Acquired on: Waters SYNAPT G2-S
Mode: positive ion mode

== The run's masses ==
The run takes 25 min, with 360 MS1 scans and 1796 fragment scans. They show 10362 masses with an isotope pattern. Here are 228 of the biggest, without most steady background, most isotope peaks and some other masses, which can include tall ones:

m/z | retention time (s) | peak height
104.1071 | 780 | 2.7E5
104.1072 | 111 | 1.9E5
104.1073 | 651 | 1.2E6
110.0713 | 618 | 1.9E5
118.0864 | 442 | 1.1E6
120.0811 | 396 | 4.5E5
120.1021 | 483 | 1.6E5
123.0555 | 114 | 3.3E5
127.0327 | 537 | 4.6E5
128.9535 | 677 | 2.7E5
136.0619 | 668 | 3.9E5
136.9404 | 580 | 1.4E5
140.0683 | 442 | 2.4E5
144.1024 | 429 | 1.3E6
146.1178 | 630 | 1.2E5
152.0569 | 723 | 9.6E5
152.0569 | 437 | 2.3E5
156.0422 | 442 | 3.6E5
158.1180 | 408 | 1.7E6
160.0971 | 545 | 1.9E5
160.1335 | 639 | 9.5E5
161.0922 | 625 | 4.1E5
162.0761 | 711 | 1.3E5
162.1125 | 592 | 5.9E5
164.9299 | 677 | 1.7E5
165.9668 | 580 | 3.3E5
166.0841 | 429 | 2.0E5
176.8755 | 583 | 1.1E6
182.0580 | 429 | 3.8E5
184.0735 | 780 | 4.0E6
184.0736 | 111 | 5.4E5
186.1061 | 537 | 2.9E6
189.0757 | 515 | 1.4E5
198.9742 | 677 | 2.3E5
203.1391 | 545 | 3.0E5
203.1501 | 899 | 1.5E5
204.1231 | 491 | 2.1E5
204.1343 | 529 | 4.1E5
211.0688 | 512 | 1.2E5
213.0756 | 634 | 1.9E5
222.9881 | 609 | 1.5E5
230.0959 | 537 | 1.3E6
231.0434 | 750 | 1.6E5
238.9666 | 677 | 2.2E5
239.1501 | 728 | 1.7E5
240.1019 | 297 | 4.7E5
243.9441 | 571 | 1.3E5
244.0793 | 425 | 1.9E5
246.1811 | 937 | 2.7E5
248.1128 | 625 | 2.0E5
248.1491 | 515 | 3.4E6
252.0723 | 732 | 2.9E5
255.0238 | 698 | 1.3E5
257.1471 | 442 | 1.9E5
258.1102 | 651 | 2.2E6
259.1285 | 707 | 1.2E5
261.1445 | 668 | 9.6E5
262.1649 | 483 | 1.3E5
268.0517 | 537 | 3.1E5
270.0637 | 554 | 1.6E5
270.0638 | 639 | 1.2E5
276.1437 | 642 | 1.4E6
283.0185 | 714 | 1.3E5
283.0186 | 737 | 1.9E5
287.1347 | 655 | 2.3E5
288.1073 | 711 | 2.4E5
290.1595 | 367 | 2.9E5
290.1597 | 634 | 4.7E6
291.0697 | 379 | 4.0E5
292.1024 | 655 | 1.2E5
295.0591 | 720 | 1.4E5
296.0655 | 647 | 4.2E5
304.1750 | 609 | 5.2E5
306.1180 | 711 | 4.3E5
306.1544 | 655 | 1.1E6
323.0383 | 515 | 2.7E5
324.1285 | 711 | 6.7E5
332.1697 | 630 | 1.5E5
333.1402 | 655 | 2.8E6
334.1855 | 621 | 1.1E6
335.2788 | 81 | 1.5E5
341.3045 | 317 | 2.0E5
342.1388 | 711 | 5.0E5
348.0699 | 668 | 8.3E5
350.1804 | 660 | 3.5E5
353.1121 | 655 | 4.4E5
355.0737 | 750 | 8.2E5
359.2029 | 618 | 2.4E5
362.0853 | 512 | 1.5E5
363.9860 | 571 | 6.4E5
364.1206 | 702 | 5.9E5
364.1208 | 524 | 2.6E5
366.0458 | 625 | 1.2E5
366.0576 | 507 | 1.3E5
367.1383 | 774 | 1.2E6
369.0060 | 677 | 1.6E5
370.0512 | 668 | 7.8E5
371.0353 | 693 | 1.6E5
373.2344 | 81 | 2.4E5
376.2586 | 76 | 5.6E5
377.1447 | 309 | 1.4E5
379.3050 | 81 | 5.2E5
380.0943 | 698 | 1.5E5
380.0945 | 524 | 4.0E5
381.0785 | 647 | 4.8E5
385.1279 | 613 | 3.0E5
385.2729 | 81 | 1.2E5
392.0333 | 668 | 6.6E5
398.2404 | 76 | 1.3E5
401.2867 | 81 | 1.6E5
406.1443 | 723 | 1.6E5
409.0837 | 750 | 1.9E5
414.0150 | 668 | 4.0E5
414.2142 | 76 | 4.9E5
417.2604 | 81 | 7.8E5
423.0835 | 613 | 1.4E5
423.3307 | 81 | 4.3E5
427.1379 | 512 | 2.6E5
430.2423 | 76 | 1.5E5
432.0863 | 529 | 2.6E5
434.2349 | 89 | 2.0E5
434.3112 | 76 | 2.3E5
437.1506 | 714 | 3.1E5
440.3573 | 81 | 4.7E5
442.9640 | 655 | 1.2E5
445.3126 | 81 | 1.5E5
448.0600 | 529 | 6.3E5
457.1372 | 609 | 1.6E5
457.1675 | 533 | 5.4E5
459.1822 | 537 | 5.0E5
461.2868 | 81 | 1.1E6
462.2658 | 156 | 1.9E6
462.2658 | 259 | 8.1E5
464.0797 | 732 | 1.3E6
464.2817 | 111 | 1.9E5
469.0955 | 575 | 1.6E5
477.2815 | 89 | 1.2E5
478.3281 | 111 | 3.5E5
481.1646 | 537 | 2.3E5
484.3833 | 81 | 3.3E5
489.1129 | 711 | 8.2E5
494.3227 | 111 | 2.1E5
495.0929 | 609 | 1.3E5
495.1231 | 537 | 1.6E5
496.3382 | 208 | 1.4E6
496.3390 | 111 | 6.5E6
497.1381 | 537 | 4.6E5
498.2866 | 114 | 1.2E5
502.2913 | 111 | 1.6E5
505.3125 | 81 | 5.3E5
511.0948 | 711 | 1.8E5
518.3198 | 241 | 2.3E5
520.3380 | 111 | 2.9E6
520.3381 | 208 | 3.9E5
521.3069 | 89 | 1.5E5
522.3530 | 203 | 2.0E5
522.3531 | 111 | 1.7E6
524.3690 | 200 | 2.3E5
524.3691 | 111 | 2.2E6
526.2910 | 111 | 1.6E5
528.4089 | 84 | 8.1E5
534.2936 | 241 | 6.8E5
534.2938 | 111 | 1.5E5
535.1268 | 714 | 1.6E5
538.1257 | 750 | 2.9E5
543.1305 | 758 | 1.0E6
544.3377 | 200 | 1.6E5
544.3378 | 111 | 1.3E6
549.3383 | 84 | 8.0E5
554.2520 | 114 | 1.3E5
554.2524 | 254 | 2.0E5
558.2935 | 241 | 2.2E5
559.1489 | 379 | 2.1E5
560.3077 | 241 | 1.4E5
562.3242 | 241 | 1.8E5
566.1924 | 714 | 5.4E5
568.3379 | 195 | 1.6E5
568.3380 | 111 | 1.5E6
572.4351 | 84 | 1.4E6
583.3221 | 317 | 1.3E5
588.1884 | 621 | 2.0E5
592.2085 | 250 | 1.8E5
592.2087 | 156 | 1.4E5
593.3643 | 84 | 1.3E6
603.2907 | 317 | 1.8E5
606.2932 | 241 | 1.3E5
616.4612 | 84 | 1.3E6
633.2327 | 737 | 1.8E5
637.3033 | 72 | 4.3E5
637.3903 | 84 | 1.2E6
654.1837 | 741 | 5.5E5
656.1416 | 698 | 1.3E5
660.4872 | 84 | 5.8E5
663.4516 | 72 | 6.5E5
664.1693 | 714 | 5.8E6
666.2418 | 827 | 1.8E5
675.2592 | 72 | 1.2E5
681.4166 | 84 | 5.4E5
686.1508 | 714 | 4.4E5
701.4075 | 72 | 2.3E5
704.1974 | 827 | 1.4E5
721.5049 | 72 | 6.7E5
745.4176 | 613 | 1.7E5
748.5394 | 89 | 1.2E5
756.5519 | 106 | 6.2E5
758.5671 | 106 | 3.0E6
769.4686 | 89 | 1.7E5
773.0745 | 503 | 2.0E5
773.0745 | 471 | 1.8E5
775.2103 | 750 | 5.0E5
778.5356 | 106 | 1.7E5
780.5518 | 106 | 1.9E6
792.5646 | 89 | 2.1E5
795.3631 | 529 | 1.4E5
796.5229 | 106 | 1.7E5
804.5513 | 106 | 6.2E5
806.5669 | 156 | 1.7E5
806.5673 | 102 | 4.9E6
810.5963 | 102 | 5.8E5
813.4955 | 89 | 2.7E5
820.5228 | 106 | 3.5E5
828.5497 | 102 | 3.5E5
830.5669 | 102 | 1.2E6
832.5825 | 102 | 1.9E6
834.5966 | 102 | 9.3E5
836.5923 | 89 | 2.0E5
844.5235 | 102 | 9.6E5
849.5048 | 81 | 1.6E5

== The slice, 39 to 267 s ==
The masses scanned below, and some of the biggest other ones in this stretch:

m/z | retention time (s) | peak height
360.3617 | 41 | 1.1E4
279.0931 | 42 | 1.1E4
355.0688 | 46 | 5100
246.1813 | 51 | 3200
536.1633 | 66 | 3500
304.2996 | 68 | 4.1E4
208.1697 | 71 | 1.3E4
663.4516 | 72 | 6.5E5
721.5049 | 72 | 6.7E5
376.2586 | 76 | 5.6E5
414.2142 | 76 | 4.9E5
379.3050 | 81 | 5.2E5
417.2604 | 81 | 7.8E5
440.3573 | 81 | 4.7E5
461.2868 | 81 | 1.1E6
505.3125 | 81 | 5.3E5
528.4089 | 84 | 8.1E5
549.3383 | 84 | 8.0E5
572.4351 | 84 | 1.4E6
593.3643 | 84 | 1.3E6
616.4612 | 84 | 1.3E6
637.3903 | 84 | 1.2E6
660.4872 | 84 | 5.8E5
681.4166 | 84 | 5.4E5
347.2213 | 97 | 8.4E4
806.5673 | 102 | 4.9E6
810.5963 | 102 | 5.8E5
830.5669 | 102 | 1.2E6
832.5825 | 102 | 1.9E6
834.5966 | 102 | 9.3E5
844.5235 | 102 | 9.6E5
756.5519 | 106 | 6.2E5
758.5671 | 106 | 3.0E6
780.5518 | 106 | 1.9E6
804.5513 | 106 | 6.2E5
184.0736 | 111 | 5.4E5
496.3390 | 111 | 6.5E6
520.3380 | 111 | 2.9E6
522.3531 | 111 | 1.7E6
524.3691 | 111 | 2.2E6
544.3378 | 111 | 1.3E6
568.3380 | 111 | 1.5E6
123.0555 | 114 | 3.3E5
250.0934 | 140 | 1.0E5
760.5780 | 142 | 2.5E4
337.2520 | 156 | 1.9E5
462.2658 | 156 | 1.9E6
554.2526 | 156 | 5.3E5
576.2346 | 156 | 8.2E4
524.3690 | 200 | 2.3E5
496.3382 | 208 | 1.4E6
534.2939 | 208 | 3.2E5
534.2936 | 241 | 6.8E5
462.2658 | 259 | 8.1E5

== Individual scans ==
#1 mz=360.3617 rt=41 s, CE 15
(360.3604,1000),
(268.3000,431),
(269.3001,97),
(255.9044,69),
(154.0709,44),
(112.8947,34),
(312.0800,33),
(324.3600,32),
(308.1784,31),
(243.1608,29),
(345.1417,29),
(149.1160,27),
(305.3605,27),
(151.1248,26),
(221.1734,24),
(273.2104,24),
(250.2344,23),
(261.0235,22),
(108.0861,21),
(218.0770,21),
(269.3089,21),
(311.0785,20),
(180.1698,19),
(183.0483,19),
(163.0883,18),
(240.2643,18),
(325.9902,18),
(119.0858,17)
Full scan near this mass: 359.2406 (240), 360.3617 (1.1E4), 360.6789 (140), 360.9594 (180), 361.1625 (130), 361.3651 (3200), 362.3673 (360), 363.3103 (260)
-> Tentatively Cetalkonium, CCCCCCCCCCCCCCCC[N+](C)(C)Cc1ccccc1 or a related isomer (C25H46N, [M]+). Class: Benzene and substituted derivatives.
Peak formulas, by exact mass:
  360.3604 C25H46N+ (precursor)
  268.3000 C18H38N+ (C7H8 lost)

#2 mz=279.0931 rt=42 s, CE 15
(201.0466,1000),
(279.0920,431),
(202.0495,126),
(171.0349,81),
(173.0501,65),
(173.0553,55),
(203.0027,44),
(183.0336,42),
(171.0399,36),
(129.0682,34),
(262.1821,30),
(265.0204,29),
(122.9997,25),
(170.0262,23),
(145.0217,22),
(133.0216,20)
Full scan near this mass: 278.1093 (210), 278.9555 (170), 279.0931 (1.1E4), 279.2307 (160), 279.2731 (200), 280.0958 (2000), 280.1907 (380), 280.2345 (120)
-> Tentatively Triphenylphosphine oxide, O=P(c1ccccc1)(c1ccccc1)c1ccccc1 (C18H15OP, [M+H]+). Class: Benzene and substituted derivatives. A better scan would help confirm this.
Chance of each structure for C18H15OP [M+H]+:
  Triphenylphosphine oxide, O=P(c1ccccc1)(c1ccccc1)c1ccccc1, p=0.69
  other, p=0.31
Peak formulas, by exact mass:
  279.0920 C18H16OP+ (precursor)
  201.0466 C12H10OP+ (C6H6 lost)

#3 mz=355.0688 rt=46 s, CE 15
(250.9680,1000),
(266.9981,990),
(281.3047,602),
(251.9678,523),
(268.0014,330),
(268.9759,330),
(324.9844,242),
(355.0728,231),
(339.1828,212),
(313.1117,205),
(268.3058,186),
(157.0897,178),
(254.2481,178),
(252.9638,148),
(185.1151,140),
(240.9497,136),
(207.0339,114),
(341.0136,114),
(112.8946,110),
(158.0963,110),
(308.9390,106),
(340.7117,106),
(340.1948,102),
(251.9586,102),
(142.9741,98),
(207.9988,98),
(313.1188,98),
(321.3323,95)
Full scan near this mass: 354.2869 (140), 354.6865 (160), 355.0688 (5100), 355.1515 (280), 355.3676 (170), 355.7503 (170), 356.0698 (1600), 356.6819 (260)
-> By mass alone: 158.0963 C11H12N+.

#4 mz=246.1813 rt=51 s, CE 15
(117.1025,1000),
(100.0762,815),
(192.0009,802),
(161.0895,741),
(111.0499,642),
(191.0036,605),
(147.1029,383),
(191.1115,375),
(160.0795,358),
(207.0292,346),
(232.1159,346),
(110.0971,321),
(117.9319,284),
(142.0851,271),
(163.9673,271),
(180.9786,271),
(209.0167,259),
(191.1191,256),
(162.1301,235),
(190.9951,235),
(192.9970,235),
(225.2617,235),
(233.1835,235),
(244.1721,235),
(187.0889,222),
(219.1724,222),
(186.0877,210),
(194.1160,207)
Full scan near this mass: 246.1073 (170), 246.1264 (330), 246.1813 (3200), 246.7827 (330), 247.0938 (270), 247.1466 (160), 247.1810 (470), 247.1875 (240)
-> Neutral losses: HCN to 219.1724. By mass alone: 117.1025 C5H13N2O+, 110.0971 C7H12N+.

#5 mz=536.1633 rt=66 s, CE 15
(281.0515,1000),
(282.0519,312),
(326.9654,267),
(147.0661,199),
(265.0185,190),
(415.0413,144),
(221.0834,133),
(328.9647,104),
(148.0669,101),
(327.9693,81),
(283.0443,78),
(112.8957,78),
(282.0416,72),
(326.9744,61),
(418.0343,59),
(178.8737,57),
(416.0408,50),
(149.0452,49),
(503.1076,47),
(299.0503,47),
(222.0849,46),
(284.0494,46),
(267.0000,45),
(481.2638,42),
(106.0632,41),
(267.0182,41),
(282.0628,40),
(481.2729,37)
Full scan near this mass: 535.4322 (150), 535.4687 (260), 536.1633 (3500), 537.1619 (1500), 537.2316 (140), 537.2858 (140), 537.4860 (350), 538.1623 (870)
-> Likely siloxane background ion.

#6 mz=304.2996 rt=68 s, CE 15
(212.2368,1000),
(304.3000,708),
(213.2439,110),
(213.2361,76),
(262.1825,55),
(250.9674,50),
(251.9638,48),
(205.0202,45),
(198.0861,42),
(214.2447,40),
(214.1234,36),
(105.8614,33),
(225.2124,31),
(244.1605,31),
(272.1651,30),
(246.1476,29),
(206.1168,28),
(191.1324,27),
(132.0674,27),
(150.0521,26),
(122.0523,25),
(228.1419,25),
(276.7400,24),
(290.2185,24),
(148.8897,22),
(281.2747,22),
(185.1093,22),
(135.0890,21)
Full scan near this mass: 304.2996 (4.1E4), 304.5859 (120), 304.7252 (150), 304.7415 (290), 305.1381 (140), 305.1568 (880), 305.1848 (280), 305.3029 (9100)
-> Tentatively Benzododecinium, CCCCCCCCCCCC[N+](C)(C)Cc1ccccc1 or a related isomer (C21H38N, [M]+). Class: Benzene and substituted derivatives.
Peak formulas, by exact mass:
  304.3000 C21H38N+ (precursor)
  212.2368 C14H30N+ (C7H8 lost)

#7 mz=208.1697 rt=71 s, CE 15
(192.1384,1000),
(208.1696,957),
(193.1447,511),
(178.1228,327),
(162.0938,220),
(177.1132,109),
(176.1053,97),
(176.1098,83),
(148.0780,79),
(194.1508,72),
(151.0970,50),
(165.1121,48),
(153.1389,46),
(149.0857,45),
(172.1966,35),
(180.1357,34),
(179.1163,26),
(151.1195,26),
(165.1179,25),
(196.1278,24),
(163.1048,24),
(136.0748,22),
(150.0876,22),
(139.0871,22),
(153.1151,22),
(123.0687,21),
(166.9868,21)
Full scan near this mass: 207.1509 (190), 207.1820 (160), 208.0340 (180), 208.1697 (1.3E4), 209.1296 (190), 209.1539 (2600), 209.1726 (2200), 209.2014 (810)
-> Ion formula probably C13H22NO+. A better scan would help confirm this.
Peak formulas, by exact mass:
  208.1696 C13H22NO+ (precursor)
  192.1384 C12H18NO+ (CH4 lost)
  178.1228 C11H16NO+ (C2H6 lost)

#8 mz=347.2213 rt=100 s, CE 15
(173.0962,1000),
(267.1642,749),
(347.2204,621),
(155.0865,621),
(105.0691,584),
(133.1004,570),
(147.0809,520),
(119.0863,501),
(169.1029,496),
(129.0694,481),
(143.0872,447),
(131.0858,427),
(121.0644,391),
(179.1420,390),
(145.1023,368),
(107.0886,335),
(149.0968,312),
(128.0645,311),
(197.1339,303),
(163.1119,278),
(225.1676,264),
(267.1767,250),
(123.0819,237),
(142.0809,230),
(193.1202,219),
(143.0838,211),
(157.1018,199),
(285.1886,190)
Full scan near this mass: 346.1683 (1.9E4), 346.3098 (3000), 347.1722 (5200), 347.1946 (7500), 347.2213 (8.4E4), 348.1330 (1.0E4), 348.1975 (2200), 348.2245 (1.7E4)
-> Ion C21H31O4+, likely [M+H]+ of C21H30O4; structure open. Class: Steroids and steroid derivatives.
Chance of each structure for C21H30O4 [M+H]+:
  CC12CCC(O)CC1=CCC1C2C(=O)CC2(C)C1CCC21OCCO1, p=0.08
  CC12CCC(O)CC1=CC(=O)C1C2CCC2(C)C1CC1OCCOC12, p=0.07
  CC12CCC(O)CC1=CC(=O)C1C2CCC2(C)C1CCC21OCCO1, p=0.06
  CC(=O)C1CCC2C3=CC(=O)C4CC(O)C(O)CC4(C)C3CCC12C, p=0.04
  other, p=0.75
Peak formulas, by exact mass:
  347.2204 C21H31O4+ (precursor)
  197.1339 C15H17+ (C6H14O4 lost)
  179.1420 C12H19O+ (C9H12O3 lost)
  173.0962 C12H13O+ (C9H18O3 lost)
  163.1119 C11H15O+ (C10H16O3 lost)
  157.1018 C12H13+ (C9H18O4 lost)
  155.0865 C12H11+ (C9H20O4 lost)
  149.0968 C10H13O+ (C11H18O3 lost)
  147.0809 C10H11O+
  145.1023 C11H13+
  133.1004 C10H13+
  131.0858 C10H11+
  129.0694 C10H9+
  121.0644 C8H9O+
  119.0863 C9H11+
  105.0691 C8H9+

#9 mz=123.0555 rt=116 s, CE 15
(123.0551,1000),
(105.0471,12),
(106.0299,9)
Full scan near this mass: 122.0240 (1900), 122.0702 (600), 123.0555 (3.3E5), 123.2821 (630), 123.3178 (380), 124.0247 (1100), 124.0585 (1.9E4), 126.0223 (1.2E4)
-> The ion is C6H7N2O+. A better scan would help confirm this.

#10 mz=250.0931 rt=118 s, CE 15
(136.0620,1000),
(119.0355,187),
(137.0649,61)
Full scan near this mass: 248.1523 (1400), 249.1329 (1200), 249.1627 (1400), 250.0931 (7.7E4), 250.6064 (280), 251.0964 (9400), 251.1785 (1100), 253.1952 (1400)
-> Unassigned.

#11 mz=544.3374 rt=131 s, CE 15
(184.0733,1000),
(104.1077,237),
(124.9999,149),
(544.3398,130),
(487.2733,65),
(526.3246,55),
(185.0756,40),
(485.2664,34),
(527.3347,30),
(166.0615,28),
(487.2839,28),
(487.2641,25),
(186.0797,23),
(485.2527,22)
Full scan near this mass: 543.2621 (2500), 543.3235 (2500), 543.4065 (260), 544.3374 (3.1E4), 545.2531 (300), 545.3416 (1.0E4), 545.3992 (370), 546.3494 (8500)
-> Probably LPC 20:4, C28H50NO7P, as [M+H]+.
Peak formulas, by exact mass:
  544.3398 C28H51NO7P+ (precursor)
  184.0733 C5H15NO4P+
  124.9999 C2H6O4P+
  104.1077 C5H14NO+

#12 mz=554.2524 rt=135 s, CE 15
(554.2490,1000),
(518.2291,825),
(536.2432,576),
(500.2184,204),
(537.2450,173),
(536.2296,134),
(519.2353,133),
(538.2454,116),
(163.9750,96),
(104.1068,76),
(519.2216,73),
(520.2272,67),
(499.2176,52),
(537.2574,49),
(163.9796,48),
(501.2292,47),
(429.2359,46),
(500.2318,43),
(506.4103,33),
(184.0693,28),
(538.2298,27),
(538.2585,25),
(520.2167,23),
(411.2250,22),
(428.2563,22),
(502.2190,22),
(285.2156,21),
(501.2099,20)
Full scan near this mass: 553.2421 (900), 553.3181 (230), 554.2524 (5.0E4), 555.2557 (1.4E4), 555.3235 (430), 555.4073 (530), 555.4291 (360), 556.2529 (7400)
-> Neutral losses: H2O to 536.2432. By mass alone: 104.1068 C5H14NO+.

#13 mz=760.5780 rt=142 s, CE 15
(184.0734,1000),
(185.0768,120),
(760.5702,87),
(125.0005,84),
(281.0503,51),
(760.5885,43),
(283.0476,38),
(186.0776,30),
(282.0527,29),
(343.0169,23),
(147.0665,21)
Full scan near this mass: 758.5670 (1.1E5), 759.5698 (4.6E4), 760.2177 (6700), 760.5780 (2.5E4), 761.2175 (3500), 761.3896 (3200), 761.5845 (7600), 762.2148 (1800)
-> Ion C42H83NO8P+, likely [M+H]+ of C42H82NO8P; structure open. Class: Glycerophospholipids. A better scan would help confirm this.
Peak formulas, by exact mass:
  760.5885 C42H83NO8P+ (precursor)
  184.0734 C5H15NO4P+
  125.0005 C2H6O4P+

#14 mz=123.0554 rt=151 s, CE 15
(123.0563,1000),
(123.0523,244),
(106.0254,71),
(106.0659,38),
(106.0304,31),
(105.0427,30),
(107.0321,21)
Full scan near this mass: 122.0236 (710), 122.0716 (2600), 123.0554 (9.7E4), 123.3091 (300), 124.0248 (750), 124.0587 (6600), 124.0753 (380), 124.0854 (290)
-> Ion formula probably C6H7N2O+.

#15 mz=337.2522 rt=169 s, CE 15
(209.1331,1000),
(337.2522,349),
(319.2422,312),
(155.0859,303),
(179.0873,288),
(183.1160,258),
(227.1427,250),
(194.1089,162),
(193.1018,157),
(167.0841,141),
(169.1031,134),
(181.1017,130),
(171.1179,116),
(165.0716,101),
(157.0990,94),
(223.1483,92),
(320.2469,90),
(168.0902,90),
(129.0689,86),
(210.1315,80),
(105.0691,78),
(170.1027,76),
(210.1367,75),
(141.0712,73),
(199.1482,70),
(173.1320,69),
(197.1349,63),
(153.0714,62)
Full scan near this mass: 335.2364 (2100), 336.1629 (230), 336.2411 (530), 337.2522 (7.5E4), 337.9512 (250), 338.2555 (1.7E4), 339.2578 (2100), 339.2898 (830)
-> Reads as calcium adduct ion (CaC18H37N2O+).

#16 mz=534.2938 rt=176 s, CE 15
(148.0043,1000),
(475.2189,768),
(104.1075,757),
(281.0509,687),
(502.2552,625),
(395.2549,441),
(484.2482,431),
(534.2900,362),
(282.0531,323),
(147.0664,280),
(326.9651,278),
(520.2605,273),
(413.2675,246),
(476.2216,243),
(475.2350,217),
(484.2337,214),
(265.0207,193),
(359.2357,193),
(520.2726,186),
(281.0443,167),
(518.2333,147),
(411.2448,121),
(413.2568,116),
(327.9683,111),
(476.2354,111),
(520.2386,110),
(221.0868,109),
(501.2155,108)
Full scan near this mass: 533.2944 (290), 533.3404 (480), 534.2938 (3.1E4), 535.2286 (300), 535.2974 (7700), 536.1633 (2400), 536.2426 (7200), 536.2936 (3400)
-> Ion formula probably C24H50KNO7P+. A better scan would help confirm this.

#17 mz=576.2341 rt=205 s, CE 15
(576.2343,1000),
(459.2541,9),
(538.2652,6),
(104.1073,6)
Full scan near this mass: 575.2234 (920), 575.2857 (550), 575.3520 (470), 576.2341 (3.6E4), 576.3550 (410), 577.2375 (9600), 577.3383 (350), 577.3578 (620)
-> The ion is C26H44KNNaO7S+. Another ion of the same compound would help confirm this.
Peak formulas, by exact mass:
  576.2343 C26H44KNNaO7S+ (precursor)
  104.1073 C5H14NO+

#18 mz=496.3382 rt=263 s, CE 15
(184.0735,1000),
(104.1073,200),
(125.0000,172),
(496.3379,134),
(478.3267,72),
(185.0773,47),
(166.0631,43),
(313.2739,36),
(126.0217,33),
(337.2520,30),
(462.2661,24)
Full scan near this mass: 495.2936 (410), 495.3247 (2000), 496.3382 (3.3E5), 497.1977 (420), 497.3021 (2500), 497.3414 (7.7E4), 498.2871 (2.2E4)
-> Level 3: LPC 16:0 | C24H50NO7P | [M+H]+.
Peak formulas, by exact mass:
  496.3379 C24H51NO7P+ (precursor)
  478.3267 C24H49NO6P+ (H2O lost)
  184.0735 C5H15NO4P+
  166.0631 C5H13NO3P+
  125.0000 C2H6O4P+
  104.1073 C5H14NO+

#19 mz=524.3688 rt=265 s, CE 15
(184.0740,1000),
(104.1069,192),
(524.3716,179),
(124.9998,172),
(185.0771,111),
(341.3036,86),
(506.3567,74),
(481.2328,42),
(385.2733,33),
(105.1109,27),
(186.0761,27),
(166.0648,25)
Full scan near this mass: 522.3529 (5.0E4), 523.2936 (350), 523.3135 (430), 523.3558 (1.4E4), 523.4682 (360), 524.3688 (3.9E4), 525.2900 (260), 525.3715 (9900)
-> lysophosphatidylcholine; LPC 18:0; C26H54NO7P; [M+H]+.
Peak formulas, by exact mass:
  524.3716 C26H55NO7P+ (precursor)
  341.3036 C21H41O3+ (C5H14NO4P lost)
  184.0740 C5H15NO4P+
  124.9998 C2H6O4P+
  104.1069 C5H14NO+

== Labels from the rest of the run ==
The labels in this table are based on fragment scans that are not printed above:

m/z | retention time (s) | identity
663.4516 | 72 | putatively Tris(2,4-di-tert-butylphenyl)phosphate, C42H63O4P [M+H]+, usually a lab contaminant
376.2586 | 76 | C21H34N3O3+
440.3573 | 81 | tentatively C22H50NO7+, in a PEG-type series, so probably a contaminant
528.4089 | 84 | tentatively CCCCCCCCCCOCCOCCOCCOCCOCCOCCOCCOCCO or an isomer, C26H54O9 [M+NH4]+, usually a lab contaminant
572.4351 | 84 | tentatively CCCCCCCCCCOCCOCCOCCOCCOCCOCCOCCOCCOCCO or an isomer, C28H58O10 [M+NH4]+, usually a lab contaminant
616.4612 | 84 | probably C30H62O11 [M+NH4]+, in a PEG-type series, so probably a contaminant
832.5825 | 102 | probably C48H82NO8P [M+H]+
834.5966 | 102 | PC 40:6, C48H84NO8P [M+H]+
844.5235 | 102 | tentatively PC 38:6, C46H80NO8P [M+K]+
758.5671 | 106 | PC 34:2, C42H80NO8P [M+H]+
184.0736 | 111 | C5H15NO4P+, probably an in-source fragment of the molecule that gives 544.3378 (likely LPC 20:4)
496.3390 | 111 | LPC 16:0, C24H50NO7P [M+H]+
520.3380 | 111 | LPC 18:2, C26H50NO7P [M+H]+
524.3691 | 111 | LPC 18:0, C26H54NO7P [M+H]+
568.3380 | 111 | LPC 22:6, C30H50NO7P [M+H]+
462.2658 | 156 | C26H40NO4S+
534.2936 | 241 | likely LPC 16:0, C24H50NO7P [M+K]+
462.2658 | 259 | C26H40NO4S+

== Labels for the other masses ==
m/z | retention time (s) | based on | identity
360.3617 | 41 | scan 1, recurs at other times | tentatively Cetalkonium or an isomer, C25H46N [M]+, usually a lab contaminant (perhaps background, or a peak's tail)
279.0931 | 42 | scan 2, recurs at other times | tentatively Triphenylphosphine oxide, C18H15OP [M+H]+, usually a lab contaminant (perhaps background, or a peak's tail)
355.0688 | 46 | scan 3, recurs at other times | not assigned (perhaps background, or a peak's tail)
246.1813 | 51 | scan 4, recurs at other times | not assigned (perhaps background, or a peak's tail)
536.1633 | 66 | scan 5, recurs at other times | probably a siloxane background ion (perhaps background, or a peak's tail)
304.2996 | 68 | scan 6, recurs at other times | tentatively Benzododecinium or an isomer, C21H38N [M]+, usually a lab contaminant (perhaps background, or a peak's tail)
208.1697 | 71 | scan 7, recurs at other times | tentatively C13H22NO+ (perhaps background, or a peak's tail)
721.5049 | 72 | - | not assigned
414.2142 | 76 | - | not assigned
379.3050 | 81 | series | probably an ethoxylated polymer, one of a series with steps of C2H4O
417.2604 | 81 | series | probably an ethoxylated polymer, one of a series with steps of C2H4O
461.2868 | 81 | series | probably an ethoxylated polymer, one of a series with steps of C2H4O
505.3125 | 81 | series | probably an ethoxylated polymer, one of a series with steps of C2H4O
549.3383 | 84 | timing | probably [M+K]+ of the molecule that gives 528.4089 (tentatively CCCCCCCCCCOCCOCCOCCOCCOCCOCCOCCOCCO or an isomer), usually a lab contaminant
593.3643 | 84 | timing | probably [M+K]+ of the molecule that gives 572.4351 (tentatively CCCCCCCCCCOCCOCCOCCOCCOCCOCCOCCOCCOCCO or an isomer), usually a lab contaminant
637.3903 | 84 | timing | probably [M+K]+ of the molecule that gives 616.4612 (C30H62O11), in a PEG-type series, so probably a contaminant
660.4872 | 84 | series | probably an ethoxylated polymer, one of a series with steps of C2H4O
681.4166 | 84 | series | probably an ethoxylated polymer, one of a series with steps of C2H4O
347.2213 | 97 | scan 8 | probably C21H30O4 [M+H]+
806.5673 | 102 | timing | probably [M+H]+ of the molecule that gives 844.5235 (tentatively PC 38:6)
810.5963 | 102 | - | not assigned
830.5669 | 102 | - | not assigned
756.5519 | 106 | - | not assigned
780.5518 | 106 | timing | probably [M+Na]+ of the molecule that gives 758.5671 (PC 34:2)
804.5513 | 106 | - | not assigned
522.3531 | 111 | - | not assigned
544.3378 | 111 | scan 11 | likely LPC 20:4, C28H50NO7P [M+H]+
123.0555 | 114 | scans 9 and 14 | probably C6H7N2O+
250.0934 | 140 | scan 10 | not assigned
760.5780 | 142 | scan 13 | probably C42H82NO8P [M+H]+
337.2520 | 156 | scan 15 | probably a calcium adduct ion
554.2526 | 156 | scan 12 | not assigned
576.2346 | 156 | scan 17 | probably C26H44KNNaO7S+
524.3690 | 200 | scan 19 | LPC 18:0, C26H54NO7P [M+H]+
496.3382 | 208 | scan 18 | LPC 16:0, C24H50NO7P [M+H]+
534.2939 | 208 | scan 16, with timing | probably [M+K]+ of the molecule that gives 496.3382 (LPC 16:0)

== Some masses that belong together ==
- At 84 s, 2 masses probably come from one molecule, tentatively CCCCCCCCCCOCCOCCOCCOCCOCCOCCOCCOCCOCCO or an isomer (C28H58O10), usually a lab contaminant: 572.4351 [M+NH4]+ and 593.3643 [M+K]+.
- At 84 s, 2 masses probably come from one molecule, tentatively CCCCCCCCCCOCCOCCOCCOCCOCCOCCOCCOCCO or an isomer (C26H54O9), usually a lab contaminant: 528.4089 [M+NH4]+ and 549.3383 [M+K]+.
- At 84 s, 2 masses probably come from one molecule, C30H62O11, in a PEG-type series, so probably a contaminant: 616.4612 [M+NH4]+ and 637.3903 [M+K]+.
- At 102 s, 2 masses probably come from one molecule, tentatively PC 38:6 (C46H80NO8P): 844.5235 [M+K]+ and 806.5673 [M+H]+.
- At 106 s, 2 masses probably come from one molecule, PC 34:2 (C42H80NO8P): 758.5671 [M+H]+ and 780.5518 [M+Na]+.
- At 111 s, 2 masses probably come from one molecule, likely LPC 20:4 (C28H50NO7P): 544.3378 [M+H]+ and 184.0736 fragment.
- At 208 s, 2 masses probably come from one molecule, LPC 16:0 (C24H50NO7P): 496.3382 [M+H]+ and 534.2939 [M+K]+.